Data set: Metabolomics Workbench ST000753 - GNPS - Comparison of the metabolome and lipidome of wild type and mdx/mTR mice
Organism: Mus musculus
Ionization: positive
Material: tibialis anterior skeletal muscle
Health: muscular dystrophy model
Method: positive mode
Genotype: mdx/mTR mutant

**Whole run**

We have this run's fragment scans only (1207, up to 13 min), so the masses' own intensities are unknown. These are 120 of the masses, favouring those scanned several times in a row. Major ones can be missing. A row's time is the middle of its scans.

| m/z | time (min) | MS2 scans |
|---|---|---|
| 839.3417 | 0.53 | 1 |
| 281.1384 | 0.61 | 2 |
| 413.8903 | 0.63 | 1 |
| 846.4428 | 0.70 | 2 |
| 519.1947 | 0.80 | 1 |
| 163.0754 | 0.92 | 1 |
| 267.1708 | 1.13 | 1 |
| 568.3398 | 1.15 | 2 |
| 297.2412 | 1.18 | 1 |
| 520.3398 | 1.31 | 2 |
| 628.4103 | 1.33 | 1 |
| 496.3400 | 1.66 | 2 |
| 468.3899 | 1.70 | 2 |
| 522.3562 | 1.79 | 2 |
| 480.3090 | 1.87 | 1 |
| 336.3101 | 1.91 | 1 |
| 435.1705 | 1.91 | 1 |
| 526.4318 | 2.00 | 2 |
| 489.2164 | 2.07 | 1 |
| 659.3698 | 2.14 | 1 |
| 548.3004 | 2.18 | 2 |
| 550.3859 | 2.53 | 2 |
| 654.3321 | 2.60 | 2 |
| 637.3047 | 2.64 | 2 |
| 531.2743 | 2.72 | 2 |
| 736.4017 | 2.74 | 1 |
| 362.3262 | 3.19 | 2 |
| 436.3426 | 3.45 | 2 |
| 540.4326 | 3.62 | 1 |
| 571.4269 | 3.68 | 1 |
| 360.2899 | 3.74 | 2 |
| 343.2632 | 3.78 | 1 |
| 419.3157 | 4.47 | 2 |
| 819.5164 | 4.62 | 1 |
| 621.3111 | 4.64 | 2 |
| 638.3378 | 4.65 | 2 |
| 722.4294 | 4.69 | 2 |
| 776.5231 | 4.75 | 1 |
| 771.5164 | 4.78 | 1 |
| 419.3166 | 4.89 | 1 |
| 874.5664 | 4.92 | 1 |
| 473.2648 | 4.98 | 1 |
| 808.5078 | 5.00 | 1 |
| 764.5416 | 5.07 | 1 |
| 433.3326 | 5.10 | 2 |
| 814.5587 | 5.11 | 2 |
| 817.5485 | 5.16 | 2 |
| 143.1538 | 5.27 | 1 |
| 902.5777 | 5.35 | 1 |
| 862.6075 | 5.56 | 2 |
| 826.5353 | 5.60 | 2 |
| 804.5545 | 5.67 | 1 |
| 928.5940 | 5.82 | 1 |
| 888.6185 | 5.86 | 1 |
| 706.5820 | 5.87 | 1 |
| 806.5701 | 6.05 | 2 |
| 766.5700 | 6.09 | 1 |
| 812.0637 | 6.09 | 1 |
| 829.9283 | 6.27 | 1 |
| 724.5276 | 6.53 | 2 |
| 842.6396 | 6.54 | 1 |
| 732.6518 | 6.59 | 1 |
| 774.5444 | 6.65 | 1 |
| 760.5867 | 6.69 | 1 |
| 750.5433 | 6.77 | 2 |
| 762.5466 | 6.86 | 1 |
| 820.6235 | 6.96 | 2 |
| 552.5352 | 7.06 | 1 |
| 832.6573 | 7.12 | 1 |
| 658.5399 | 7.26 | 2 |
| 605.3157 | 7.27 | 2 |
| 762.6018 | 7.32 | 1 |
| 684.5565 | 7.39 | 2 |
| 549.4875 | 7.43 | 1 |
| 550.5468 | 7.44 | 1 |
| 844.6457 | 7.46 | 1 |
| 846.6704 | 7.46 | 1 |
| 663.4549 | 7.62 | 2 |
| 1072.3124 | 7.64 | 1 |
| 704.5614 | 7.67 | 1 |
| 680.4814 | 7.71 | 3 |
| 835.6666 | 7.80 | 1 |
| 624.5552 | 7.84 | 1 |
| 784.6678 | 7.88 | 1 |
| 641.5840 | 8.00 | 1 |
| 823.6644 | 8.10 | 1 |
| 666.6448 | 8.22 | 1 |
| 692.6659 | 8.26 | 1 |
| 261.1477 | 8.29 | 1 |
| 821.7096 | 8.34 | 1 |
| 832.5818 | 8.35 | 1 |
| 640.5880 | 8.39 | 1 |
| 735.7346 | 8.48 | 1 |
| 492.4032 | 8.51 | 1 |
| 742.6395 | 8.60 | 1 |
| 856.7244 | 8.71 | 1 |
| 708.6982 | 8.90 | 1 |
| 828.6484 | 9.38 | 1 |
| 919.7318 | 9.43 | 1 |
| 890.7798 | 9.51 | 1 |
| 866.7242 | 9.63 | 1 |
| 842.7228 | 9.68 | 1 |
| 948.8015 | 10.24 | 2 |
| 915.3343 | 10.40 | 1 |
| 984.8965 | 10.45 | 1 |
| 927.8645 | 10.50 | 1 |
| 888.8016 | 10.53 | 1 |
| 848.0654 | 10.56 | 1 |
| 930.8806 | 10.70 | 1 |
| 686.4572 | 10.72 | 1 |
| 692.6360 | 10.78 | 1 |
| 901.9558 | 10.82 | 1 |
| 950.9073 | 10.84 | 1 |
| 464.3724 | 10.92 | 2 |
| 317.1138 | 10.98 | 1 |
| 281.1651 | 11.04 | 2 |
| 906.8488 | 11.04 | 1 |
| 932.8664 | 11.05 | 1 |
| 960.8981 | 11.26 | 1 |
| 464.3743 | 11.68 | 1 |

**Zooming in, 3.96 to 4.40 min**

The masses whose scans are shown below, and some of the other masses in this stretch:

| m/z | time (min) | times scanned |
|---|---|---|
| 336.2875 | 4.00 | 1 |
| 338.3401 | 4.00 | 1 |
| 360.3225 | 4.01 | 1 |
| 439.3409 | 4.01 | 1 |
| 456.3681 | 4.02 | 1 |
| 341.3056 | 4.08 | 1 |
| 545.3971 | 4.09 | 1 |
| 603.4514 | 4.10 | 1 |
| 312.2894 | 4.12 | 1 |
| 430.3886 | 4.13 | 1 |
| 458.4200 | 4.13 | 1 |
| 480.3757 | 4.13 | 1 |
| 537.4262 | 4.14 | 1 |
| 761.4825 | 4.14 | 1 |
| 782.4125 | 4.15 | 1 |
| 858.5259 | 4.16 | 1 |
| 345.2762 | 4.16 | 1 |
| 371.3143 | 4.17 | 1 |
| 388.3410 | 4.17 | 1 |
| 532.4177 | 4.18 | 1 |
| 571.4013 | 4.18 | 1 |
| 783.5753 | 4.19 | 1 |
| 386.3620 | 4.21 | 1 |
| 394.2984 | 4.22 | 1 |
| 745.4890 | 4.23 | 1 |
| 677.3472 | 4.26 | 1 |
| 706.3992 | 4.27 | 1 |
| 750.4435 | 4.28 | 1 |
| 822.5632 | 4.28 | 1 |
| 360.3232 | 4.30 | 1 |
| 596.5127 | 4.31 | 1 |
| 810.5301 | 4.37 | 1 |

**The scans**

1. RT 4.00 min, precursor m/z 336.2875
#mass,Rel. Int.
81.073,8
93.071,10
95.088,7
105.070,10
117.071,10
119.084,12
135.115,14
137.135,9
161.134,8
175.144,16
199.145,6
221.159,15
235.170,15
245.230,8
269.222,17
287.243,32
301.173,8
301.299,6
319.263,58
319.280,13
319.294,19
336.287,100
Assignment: Low-mass fragments fit 105.070 C8H9+. Formula: undetermined. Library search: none.

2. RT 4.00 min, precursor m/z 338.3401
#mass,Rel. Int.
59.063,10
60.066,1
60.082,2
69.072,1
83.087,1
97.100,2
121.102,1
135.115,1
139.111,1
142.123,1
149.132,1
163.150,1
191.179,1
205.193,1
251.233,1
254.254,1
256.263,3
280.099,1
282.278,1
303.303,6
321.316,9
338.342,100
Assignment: The ion is C22H44NO+. Confidence 0.99. Likely class: Fatty Acyls.
Fragment ions:
  97.100 C7H13+
  139.111 C9H15O+ (loss of C13H29N)
  142.123 C8H16NO+ (loss of C14H28)
  149.132 C11H17+
  256.263 C16H34NO+ (loss of C6H10)
  282.278 C18H36NO+ (loss of C4H8)
  303.303 C22H39+ (loss of H2O + NH3)
  321.316 C22H41O+ (loss of NH3)
  338.342 precursor

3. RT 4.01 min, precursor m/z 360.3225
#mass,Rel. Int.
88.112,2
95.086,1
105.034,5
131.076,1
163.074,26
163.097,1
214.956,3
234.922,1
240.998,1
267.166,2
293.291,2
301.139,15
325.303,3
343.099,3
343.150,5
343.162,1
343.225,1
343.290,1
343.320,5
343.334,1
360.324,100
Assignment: The ion is C22H43NNaO+. This ion alone may not settle the call.

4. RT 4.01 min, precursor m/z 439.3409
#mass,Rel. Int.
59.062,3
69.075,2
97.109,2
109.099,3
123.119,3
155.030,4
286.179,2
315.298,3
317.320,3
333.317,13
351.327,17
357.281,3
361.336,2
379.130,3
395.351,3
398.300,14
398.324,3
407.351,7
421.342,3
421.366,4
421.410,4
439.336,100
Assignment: Mass differences fit CO2 to 395.351. Formula: undetermined. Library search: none.

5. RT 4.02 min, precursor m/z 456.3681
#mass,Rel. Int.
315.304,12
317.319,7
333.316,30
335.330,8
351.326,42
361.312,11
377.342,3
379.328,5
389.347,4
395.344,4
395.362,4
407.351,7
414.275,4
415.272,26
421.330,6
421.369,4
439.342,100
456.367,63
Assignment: Likely formula C26H46O5 ([M+NH4]+, ion C26H50NO5+). Confidence 0.96.
Structure candidates for C26H46O5 [M+NH4]+, most likely first:
  CCCCCCCCCCCCCCCCCC=C1CC(CO)(COC(C)=O)OC1=O: 0.46
  none of these: 0.54
Fragment ions:
  315.304 C23H39+
  317.319 C23H41+ (loss of C3H9NO5)
  333.316 C23H41O+ (loss of C3H9NO4)
  335.330 C23H43O+ (loss of C3H7NO4)
  351.326 C23H43O2+ (loss of C3H7NO3)
  361.312 C24H41O2+
  421.330 C26H45O4+ (loss of H2O + NH3)
  439.342 C26H47O5+ (loss of NH3)
  456.367 precursor

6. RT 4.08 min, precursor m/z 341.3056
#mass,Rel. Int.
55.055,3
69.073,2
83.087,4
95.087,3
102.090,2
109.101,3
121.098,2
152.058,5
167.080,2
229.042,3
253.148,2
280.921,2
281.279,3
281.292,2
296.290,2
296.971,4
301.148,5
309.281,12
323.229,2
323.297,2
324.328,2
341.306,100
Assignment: Tentative composition C21H41O3+.

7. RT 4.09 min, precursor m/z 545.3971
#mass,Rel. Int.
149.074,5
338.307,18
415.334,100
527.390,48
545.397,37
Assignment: Likely formula C29H56N2O5S ([M+H]+, ion C29H57N2O5S+). Confidence 0.94. Likely class: Fatty Acyls.
Structure candidates for C29H56N2O5S [M+H]+, most likely first:
  CCCCCCCCCCCCCCCCCC(=O)SCCNC(=O)CCNC(=O)C(O)C(C)(C)CO (in silico): 0.17
  none of these: 0.83
Fragment ions:
  149.074 C5H13N2OS+
  527.390 C29H55N2O4S+ (loss of H2O)
  545.397 precursor

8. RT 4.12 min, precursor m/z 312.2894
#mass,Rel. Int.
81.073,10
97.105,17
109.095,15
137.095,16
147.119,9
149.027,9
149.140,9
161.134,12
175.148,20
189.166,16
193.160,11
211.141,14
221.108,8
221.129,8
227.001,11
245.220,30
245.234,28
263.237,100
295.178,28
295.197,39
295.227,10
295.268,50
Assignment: Formula: undetermined. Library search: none.

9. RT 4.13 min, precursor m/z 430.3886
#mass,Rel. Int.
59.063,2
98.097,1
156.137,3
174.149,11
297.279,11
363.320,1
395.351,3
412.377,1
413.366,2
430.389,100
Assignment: The ion is C25H52NO4+. Confidence 1.00. Likely class: Fatty Acyls.
Fragment ions:
  98.097 C6H12N+
  174.149 C9H20NO2+
  297.279 C19H37O2+ (loss of C6H15NO2)
  395.351 C25H47O3+ (loss of H2O + NH3)
  412.377 C25H50NO3+ (loss of H2O)
  430.389 precursor

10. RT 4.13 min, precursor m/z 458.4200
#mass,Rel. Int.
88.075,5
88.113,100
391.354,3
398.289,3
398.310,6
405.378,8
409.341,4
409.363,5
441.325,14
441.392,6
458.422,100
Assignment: Tentative composition C27H56NO4+. This scan alone may not settle the call. Confidence 0.74.
Fragment ions:
  88.075 C4H10NO+
  88.113 C5H14N+
  441.392 C27H53O4+ (loss of NH3)
  458.422 precursor

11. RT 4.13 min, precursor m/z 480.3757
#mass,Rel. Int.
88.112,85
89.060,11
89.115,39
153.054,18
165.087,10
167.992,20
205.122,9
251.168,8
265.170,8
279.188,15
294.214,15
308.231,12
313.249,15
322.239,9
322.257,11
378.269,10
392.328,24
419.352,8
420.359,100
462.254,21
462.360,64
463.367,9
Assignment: Low-mass fragments fit 89.060 C4H9O2+, 88.112 C5H14N+. Formula: undetermined. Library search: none.

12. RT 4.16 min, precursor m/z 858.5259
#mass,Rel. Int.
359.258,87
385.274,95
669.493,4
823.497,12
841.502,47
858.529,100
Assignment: Tentative composition C48H77NO10P+.
Fragment ions:
  359.258 C23H35O3+
  385.274 C25H37O3+
  841.502 C48H74O10P+ (loss of NH3)
  858.529 precursor

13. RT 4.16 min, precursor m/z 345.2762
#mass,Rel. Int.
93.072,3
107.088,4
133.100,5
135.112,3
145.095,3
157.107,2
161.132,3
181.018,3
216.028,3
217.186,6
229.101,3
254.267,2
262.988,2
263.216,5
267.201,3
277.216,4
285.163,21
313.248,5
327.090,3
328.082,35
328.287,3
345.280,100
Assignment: Mass differences fit CH4O to 313.248. Low-mass fragments fit 161.132 C12H17+, 135.112 C5H15N2O2+. Formula: undetermined. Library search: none.

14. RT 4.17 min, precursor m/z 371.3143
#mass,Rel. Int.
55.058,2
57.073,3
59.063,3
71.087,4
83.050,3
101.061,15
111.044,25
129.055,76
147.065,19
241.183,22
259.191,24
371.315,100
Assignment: Putatively Di(2-ethylhexyl) adipate (C22H42O4, [M+H]+): CCCCC(CC)COC(=O)CCCCC(=O)OCC(CC)CCCC. (Lipids and lipid-like molecules > Fatty Acyls).
Fragment ions:
  83.050 C5H7O+
  101.061 C5H9O2+
  111.044 C6H7O2+
  129.055 C6H9O3+
  147.065 C6H11O4+
  259.191 C14H27O4+ (piece *OC(=O)CCCCC(=O)OCC(CC)CCCC)
  371.315 precursor

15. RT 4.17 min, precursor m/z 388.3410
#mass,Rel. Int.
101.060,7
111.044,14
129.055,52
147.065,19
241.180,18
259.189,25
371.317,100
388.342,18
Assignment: Appears at about the same time as scan 14, and the two masses fit one molecule, C22H42O4, as [M+H]+ there and [M+NH4]+ here. Likely Di(2-ethylhexyl) adipate, CCCCC(CC)COC(=O)CCCCC(=O)OCC(CC)CCCC (C22H42O4, [M+NH4]+). Confidence 0.85. Likely class: Fatty Acyls.
Structure candidates for C22H42O4 [M+NH4]+, most likely first:
  Di(2-ethylhexyl) adipate, CCCCC(CC)COC(=O)CCCCC(=O)OCC(CC)CCCC: 0.85
  Dioctyl adipate, CCCCCCCCOC(=O)CCCCC(=O)OCCCCCCCC: 0.07
  none of these: 0.08
Fragment ions:
  101.060 C5H9O2+
  111.044 C6H7O2+
  129.055 C6H9O3+
  147.065 C6H11O4+
  259.189 C14H27O4+ (piece *OC(=O)CCCCC(=O)OCC(CC)CCCC)
  371.317 C22H43O4+ (loss of NH3)
  388.342 precursor

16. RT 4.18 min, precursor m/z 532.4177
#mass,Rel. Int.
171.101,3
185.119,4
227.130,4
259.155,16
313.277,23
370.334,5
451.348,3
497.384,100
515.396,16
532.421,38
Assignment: Ranked ion formulas (unconfirmed): C29H58NO7+ 0.10. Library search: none.

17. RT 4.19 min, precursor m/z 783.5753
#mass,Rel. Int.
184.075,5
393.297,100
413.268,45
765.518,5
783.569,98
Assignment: Likely formula C46H80O8 ([M+Na]+, ion C46H80NaO8+). Confidence 0.83.
Fragment ions:
  393.297 C22H42NaO4+
  783.569 precursor

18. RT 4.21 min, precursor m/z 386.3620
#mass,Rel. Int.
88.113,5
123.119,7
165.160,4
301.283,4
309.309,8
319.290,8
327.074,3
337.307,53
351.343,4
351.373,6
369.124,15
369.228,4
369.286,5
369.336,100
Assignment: The ion is C23H48NO3+. Confidence 0.93. Likely class: Fatty Acyls.
Structure candidates for C23H44O3 [M+NH4]+, most likely first:
  Methyl 13-oxodocosanoate, CCCCCCCCCC(=O)CCCCCCCCCCCC(=O)OC: 0.06
  6-oxotricosanoic acid, CCCCCCCCCCCCCCCCCC(=O)CCCCC(=O)O: 0.05
  methyl 12-oxodocosanoate, CCCCCCCCCCC(=O)CCCCCCCCCCC(=O)OC: 0.04
  17-oxotricosanoic acid, CCCCCCC(=O)CCCCCCCCCCCCCCCC(=O)O: 0.03
  none of these: 0.82
Fragment ions:
  369.336 C23H45O3+ (loss of NH3)

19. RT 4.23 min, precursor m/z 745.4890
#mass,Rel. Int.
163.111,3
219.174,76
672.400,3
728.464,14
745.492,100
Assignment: Tentatively CC(C)(C)c1cc(Cn2c(=O)n(Cc3cc(C(C)(C)C)c(O)c(C(C)(C)C)c3)c(=O)n(Cc3cc(C(C)(C)C)c(O)c(C(C)(C)C)c3)c2=O)ccc1O (C44H61N3O6, [M+NH4]+). Confidence 0.67. Likely class: Benzene and substituted derivatives.
Structure candidates for C44H61N3O6 [M+NH4]+, most likely first:
  CC(C)(C)c1cc(Cn2c(=O)n(Cc3cc(C(C)(C)C)c(O)c(C(C)(C)C)c3)c(=O)n(Cc3cc(C(C)(C)C)c(O)c(C(C)(C)C)c3)c2=O)ccc1O: 0.67
  none of these: 0.33
Fragment ions:
  163.111 C11H15O+
  219.174 C15H23O+
  728.464 C44H62N3O6+ (loss of NH3)
  745.492 precursor

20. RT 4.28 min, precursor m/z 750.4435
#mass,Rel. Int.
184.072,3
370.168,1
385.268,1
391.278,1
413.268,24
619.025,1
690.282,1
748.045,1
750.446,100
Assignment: Appears at about the same time as scan 19, and together they fit one molecule, C44H61N3O6, as [M+NH4]+ there and [M+Na]+ here. Tentatively CC(C)(C)c1cc(Cn2c(=O)n(Cc3cc(C(C)(C)C)c(O)c(C(C)(C)C)c3)c(=O)n(Cc3cc(C(C)(C)C)c(O)c(C(C)(C)C)c3)c2=O)ccc1O (C44H61N3O6, [M+Na]+). Confidence 0.59. Likely class: Benzene and substituted derivatives. This ion alone may not settle the call.

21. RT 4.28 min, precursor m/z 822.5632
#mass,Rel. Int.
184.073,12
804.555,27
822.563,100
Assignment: Tentative composition C46H81NO9P+. Confidence 0.68. Likely class: Glycerophospholipids.
Fragment ions:
  184.073 C5H15NO4P+
  804.555 C46H79NO8P+ (loss of H2O)
  822.563 precursor

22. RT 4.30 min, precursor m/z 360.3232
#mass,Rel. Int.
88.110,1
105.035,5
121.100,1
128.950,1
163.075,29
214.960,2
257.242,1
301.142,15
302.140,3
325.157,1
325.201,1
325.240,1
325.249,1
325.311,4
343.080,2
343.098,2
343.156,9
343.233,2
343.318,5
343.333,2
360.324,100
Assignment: The ion is C22H43NNaO+. This ion alone may not settle the call.

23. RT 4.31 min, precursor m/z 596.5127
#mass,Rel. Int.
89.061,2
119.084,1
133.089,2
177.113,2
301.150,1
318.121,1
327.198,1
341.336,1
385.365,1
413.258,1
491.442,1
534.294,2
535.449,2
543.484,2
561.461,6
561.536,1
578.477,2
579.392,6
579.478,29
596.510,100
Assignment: Tentative composition C32H70NO8+. This scan alone may not settle the call.

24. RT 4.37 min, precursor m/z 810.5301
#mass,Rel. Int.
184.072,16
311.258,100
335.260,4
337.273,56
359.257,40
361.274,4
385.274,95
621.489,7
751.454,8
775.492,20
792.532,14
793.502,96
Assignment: Likely formula C44H73O10P ([M+NH4]+, ion C44H77NO10P+). Confidence 0.94. Likely class: Glycerophospholipids.
Fragment ions:
  311.258 C19H35O3+
  337.273 C21H37O3+
  359.257 C23H35O3+
  361.274 C23H37O3+
  751.454 C41H68O10P+ (loss of C3H9N)
  775.492 C44H72O9P+ (loss of H2O + NH3)
  793.502 C44H74O10P+ (loss of NH3)

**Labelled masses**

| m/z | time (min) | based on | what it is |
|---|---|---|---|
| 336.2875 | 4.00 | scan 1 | not assigned |
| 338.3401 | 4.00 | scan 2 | C22H44NO+ |
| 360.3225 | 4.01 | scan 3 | probably C22H43NNaO+ |
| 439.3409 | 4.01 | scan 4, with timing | probably [M+H]+ of the molecule that gives 456.3681 (C26H46O5) |
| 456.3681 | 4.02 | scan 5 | probably C26H46O5 [M+NH4]+ |
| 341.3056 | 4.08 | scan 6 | tentatively C21H41O3+ |
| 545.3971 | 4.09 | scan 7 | probably C29H56N2O5S [M+H]+ |
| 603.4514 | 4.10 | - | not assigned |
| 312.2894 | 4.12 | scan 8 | not assigned |
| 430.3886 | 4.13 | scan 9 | C25H52NO4+ |
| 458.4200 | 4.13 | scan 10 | tentatively C27H56NO4+ |
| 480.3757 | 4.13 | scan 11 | not assigned |
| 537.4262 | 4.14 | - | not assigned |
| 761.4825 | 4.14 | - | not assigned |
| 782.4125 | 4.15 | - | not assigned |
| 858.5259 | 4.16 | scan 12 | tentatively C48H77NO10P+ |
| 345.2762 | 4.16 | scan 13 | not assigned |
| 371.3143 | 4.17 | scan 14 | putatively Di(2-ethylhexyl) adipate, C22H42O4 [M+H]+, usually a lab contaminant |
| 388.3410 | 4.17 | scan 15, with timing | probably [M+NH4]+ of the molecule that gives 371.3143 (putatively Di(2-ethylhexyl) adipate), usually a lab contaminant |
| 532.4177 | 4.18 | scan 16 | not assigned |
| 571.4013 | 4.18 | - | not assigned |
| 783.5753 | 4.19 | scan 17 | probably C46H80O8 [M+Na]+ |
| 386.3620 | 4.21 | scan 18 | C23H48NO3+ |
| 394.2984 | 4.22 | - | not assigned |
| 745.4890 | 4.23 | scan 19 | tentatively CC(C)(C)c1cc(Cn2c(=O)n(Cc3cc(C(C)(C)C)c(O)c(C(C)(C)C)c3)c(=O)n(Cc3cc(C(C)(C)C)c(O)c(C(C)(C)C)c3)c2=O)ccc1O, C44H61N3O6 [M+NH4]+, usually a lab contaminant |
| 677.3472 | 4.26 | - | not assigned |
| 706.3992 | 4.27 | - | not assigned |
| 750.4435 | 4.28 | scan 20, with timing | probably [M+Na]+ of the molecule that gives 745.4890 (C44H61N3O6), usually a lab contaminant |
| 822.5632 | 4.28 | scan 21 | tentatively C46H81NO9P+ |
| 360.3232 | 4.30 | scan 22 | probably C22H43NNaO+ |
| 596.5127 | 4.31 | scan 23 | tentatively C32H70NO8+ |
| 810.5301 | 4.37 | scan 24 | probably C44H73O10P [M+NH4]+ |

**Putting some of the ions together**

- At 4.02 min, 2 masses probably come from one molecule, C26H46O5: 456.3681 [M+NH4]+ and 439.3409 [M+H]+.
- At 4.17 min, 2 masses probably come from one molecule, putatively Di(2-ethylhexyl) adipate (C22H42O4), usually a lab contaminant: 371.3143 [M+H]+ and 388.3410 [M+NH4]+.
- At 4.23 min, 2 masses probably come from one molecule, tentatively CC(C)(C)c1cc(Cn2c(=O)n(Cc3cc(C(C)(C)C)c(O)c(C(C)(C)C)c3)c(=O)n(Cc3cc(C(C)(C)C)c(O)c(C(C)(C)C)c3)c2=O)ccc1O (C44H61N3O6), usually a lab contaminant: 745.4890 [M+NH4]+ and 750.4435 [M+Na]+.